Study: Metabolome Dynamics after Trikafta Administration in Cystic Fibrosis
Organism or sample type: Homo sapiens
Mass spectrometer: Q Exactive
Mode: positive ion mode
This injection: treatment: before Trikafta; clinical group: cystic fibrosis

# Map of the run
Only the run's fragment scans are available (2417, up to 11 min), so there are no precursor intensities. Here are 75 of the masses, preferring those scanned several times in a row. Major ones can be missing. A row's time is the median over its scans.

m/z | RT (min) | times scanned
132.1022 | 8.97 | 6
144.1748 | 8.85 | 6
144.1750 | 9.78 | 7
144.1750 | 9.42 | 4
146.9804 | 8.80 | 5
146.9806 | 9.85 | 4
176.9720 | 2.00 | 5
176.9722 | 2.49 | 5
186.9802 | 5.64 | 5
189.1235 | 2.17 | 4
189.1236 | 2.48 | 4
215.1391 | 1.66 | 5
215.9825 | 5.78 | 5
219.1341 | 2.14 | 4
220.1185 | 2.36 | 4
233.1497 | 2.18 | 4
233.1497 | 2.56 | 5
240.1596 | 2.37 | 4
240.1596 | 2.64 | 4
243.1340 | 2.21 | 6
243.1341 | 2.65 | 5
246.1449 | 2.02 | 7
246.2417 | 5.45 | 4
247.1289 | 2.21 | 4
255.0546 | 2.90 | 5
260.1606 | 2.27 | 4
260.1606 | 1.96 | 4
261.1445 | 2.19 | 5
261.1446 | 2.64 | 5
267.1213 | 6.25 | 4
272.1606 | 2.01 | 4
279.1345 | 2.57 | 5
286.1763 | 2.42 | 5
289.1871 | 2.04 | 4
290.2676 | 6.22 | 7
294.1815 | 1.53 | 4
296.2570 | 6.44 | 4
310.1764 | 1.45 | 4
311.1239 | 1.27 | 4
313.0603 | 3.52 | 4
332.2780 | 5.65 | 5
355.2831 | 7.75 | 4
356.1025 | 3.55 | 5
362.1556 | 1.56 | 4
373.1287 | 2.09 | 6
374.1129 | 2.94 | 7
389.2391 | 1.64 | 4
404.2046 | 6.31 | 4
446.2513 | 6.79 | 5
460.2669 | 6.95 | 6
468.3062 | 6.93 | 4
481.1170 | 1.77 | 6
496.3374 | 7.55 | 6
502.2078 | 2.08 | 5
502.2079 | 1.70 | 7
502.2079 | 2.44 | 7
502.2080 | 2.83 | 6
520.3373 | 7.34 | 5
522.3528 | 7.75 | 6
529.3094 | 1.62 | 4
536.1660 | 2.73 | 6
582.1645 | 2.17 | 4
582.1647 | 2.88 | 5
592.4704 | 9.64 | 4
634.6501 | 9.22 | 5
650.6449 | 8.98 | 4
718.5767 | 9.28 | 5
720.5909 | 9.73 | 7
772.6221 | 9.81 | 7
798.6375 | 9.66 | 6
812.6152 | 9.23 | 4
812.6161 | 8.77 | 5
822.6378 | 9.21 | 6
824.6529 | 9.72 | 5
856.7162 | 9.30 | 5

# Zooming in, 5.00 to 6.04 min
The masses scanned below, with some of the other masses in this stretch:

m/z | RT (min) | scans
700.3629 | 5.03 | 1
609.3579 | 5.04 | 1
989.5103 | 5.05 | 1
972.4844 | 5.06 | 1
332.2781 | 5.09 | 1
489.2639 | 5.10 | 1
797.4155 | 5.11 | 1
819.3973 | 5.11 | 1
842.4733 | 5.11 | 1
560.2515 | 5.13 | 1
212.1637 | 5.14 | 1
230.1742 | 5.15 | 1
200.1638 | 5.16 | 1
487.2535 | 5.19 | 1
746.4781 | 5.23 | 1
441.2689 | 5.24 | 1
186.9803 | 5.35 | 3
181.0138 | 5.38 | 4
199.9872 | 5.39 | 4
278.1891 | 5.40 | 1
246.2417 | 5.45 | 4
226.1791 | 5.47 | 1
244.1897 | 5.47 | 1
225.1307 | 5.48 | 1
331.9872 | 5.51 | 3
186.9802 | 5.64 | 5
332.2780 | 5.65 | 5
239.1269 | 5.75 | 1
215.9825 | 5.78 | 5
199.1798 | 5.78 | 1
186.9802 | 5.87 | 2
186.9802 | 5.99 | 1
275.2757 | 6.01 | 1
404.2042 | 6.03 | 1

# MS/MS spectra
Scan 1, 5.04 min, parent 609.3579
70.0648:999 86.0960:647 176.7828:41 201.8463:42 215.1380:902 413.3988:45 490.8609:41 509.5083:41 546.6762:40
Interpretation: C29H49N6O8+; most likely C29H48N6O8 as [M+H]+. No structure assigned. (p = 0.79).
Peak formulas, by exact mass:
70.0648 C4H8N+
86.0960 C5H12N+
215.1380 C10H19N2O3+

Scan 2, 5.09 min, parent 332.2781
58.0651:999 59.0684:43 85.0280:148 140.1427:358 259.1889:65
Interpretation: Ion formula C18H38NO4+; adduct and structure open. (p = 1.00). Likely class: Fatty Acyls.
Peak formulas, by exact mass:
85.0280 C4H5O2+
259.1889 C14H27O4+ (C4H11N lost)

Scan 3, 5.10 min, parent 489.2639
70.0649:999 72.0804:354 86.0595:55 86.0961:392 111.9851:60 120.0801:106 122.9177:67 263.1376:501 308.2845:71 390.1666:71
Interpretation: Low-mass fragments fit 86.0961 C5H12N+, 86.0595 C4H8NO+, 72.0804 C4H10N+, 70.0649 C4H8N+. Commonly read as 86.0961 (leucine or isoleucine immonium), 70.0649 (proline immonium), though other structures fit. Tentative formulas, best first: C23H41N2O7S+ 0.09.

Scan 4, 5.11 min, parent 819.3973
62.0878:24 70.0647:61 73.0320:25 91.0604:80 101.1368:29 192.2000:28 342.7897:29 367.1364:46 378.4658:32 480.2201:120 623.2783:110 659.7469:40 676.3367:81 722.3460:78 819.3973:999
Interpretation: C39H56N8NaO10+; most likely C39H56N8O10 as [M+Na]+. No structure assigned. (p = 0.87). Likely class: Polypeptides. This ion alone may not settle the call.
Peak formulas, by exact mass:
70.0647 C4H8N+
819.3973 C39H56N8NaO10+ precursor

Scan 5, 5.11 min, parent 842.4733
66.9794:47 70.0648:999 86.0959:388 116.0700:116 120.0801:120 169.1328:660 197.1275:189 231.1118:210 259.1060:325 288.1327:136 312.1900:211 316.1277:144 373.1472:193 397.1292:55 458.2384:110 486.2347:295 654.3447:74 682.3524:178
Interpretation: Low-mass fragments fit 116.0700 C5H10NO2+, 86.0959 C5H12N+, 70.0648 C4H8N+. Commonly read as 86.0959 (leucine or isoleucine immonium), 70.0648 (proline immonium), though other structures fit.

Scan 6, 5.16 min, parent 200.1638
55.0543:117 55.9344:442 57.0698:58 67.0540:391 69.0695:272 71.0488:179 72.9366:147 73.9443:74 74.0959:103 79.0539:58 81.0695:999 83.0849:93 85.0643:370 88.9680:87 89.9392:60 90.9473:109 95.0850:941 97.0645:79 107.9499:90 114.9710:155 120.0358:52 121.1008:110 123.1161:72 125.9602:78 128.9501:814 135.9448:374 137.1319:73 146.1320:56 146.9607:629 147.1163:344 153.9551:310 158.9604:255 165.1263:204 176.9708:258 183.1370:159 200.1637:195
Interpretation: Ion formula probably C11H22NO2+. (p = 0.88).
Peak formulas, by exact mass:
55.0543 C4H7+
57.0698 C4H9+
67.0540 C5H7+
69.0695 C5H9+
71.0488 C4H7O+
79.0539 C6H7+
81.0695 C6H9+
83.0849 C6H11+
85.0643 C5H9O+
95.0850 C7H11+
97.0645 C6H9O+
121.1008 C9H13+
123.1161 C9H15+ (C2H7NO2 lost)
137.1319 C10H17+ (CH5NO2 lost)
147.1163 C11H15+ (2 H2O + NH3 lost)
165.1263 C11H17O+ (H2O + NH3 lost)
183.1370 C11H19O2+ (NH3 lost)
200.1637 C11H22NO2+ precursor

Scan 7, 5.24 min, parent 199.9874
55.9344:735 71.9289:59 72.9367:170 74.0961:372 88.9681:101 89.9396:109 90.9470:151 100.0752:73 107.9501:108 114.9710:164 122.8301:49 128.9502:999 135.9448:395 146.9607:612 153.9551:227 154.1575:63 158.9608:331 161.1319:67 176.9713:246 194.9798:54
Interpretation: Likely inorganic or metal-containing ion. (p = 0.80)

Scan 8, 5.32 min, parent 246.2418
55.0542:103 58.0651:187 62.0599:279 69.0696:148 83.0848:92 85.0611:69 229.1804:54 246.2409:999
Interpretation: C14H32NO2+; most likely C14H31NO2 as [M+H]+. No structure assigned. (p = 0.80).
Ranked candidates for C14H31NO2 [M+H]+:
17% 12-hydroxy-N,N-dimethyldodecan-1-amine oxide, C[N+](C)([O-])CCCCCCCCCCCCO
83% other
Peak formulas, by exact mass:
55.0542 C4H7+
58.0651 C3H8N+
62.0599 C2H8NO+
69.0696 C5H9+
83.0848 C6H11+
246.2409 C14H32NO2+ precursor

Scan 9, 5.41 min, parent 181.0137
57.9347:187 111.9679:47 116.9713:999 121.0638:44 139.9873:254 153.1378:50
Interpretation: Likely inorganic or metal-containing ion. (p = 0.80)

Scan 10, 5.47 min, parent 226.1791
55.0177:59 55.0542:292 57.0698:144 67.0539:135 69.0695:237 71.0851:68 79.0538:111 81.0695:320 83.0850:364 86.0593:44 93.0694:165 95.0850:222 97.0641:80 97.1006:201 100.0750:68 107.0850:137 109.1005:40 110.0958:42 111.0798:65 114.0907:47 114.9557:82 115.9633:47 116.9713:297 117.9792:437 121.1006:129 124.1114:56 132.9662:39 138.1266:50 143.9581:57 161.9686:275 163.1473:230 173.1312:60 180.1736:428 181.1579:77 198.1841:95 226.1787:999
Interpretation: Ion formula probably C13H24NO2+. (p = 0.81).
Peak formulas, by exact mass:
55.0177 C3H3O+
55.0542 C4H7+
57.0698 C4H9+
67.0539 C5H7+
69.0695 C5H9+
71.0851 C5H11+
79.0538 C6H7+
81.0695 C6H9+
83.0850 C6H11+
86.0593 C4H8NO+
93.0694 C7H9+
95.0850 C7H11+
97.0641 C6H9O+
97.1006 C7H13+
100.0750 C5H10NO+
107.0850 C8H11+
109.1005 C8H13+
110.0958 C7H12N+
111.0798 C7H11O+
114.0907 C6H12NO+
121.1006 C9H13+
124.1114 C8H14N+
138.1266 C9H16N+ (C4H8O2 lost)
163.1473 C12H19+ (CH5NO2 lost)
173.1312 C13H17+ (2 H2O + NH3 lost)
180.1736 C12H22N+ (CH2O2 lost)
181.1579 C12H21O+ (CH3NO lost)
198.1841 C12H24NO+ (CO lost)
226.1787 C13H24NO2+ precursor

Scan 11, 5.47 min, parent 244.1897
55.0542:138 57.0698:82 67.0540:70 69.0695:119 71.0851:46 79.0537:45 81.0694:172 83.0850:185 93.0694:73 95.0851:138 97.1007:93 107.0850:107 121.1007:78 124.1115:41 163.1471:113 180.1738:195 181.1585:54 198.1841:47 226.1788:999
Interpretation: C13H26NO3+; most likely C13H25NO3 as [M+H]+. No structure assigned. (p = 0.98). Likely class: Fatty Acyls.
Ranked candidates for C13H25NO3 [M+H]+:
21% 13-amino-13-oxotridecanoic acid, NC(=O)CCCCCCCCCCCC(=O)O (in silico)
79% other
Peak formulas, by exact mass:
55.0542 C4H7+
57.0698 C4H9+
67.0540 C5H7+
69.0695 C5H9+
71.0851 C5H11+
79.0537 C6H7+
81.0694 C6H9+
83.0850 C6H11+
93.0694 C7H9+
95.0851 C7H11+
97.1007 C7H13+
107.0850 C8H11+
121.1007 C9H13+
124.1115 C8H14N+
163.1471 C12H19+
180.1738 C12H22N+ (CH2O2 + H2O lost)
181.1585 C12H21O+ (CH5NO2 lost)
198.1841 C12H24NO+ (CH2O2 lost)
226.1788 C13H24NO2+ (H2O lost)

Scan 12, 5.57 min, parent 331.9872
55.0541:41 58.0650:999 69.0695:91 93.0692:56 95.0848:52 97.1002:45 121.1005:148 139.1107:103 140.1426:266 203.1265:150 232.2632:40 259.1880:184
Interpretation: Low-mass fragments fit 69.0695 C5H9+, 58.0650 C3H8N+.

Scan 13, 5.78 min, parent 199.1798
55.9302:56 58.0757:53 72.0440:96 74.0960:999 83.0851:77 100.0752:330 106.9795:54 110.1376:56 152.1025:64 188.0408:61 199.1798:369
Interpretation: C11H23N2O+; most likely C11H22N2O as [M+H]+. No structure assigned. (p = 0.94).
Ranked candidates for C11H22N2O [M+H]+:
20% 3-cyclohexyl-1,1-diethylurea, CCN(CC)C(=O)NC1CCCCC1
80% other
Peak formulas, by exact mass:
72.0440 C3H6NO+
74.0960 C4H12N+
83.0851 C6H11+
100.0752 C5H10NO+ (C6H13N lost)
199.1798 C11H23N2O+ precursor

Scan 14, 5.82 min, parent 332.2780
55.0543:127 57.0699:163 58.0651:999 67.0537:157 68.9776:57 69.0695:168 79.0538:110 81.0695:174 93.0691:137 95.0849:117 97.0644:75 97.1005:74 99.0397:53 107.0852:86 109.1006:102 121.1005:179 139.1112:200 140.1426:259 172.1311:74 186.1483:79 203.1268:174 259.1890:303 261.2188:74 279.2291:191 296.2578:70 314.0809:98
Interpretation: Ion formula C18H38NO4+; adduct and structure open. (p = 1.00).
Peak formulas, by exact mass:
55.0543 C4H7+
57.0699 C4H9+
67.0537 C5H7+
69.0695 C5H9+
79.0538 C6H7+
81.0695 C6H9+
93.0691 C7H9+
95.0849 C7H11+
97.0644 C6H9O+
97.1005 C7H13+
107.0852 C8H11+
109.1006 C8H13+
121.1005 C9H13+
139.1112 C9H15O+
186.1483 C10H20NO2+
203.1268 C10H19O4+
259.1890 C14H27O4+ (C4H11N lost)
296.2578 C18H34NO2+ (2 H2O lost)

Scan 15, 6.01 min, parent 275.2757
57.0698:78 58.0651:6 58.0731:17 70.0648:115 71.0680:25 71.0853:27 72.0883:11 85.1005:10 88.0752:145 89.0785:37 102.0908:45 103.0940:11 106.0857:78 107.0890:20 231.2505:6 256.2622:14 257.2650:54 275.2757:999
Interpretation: Precursor loses H2O to 257.2650. Low-mass fragments fit 71.0853 C5H11+, 70.0648 C4H8N+, 57.0698 C4H9+. Commonly read as 70.0648 (proline immonium), though other structures fit.

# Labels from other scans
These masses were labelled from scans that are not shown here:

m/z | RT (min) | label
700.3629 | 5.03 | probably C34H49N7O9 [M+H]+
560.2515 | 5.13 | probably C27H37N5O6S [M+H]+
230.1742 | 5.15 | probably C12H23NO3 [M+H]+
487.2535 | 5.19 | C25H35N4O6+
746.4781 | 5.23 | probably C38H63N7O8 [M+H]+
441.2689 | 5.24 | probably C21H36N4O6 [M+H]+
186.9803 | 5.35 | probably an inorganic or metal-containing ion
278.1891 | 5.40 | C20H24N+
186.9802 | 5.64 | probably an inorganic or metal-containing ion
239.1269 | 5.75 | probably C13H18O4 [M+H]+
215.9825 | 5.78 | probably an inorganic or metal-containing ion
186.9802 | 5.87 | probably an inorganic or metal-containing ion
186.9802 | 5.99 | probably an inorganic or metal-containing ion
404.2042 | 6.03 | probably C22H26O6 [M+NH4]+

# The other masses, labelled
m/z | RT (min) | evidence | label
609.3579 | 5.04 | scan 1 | probably C29H48N6O8 [M+H]+
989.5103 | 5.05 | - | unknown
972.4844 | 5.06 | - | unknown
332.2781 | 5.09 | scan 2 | C18H38NO4+
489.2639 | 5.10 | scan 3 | unknown
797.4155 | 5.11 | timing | probably [M+H]+ of the molecule that gives 819.3973 (C39H56N8O10)
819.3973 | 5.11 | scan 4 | probably C39H56N8O10 [M+Na]+
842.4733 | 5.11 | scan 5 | unknown
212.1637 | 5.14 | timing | probably [M+H-H2O]+ of the molecule that gives 230.1742 (C12H23NO3)
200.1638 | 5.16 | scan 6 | tentatively C11H22NO2+
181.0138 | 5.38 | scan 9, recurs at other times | probably an inorganic or metal-containing ion (perhaps background, or a peak's tail)
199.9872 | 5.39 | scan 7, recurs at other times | probably an inorganic or metal-containing ion (perhaps background, or a peak's tail)
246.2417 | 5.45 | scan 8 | probably C14H31NO2 [M+H]+
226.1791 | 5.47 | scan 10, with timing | probably [M+H-H2O]+ of the molecule that gives 244.1897 (C13H25NO3)
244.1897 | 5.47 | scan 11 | probably C13H25NO3 [M+H]+
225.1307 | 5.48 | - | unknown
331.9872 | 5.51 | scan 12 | unknown
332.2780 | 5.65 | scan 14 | C18H38NO4+
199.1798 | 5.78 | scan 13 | probably C11H22N2O [M+H]+
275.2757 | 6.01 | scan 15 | unknown

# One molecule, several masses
- At 5.11 min, 2 masses probably come from one molecule, C39H56N8O10: 819.3973 [M+Na]+ and 797.4155 [M+H]+.
- At 5.15 min, 2 masses probably come from one molecule, C12H23NO3: 230.1742 [M+H]+ and 212.1637 [M+H-H2O]+.
- At 5.47 min, 2 masses probably come from one molecule, C13H25NO3: 244.1897 [M+H]+ and 226.1791 [M+H-H2O]+.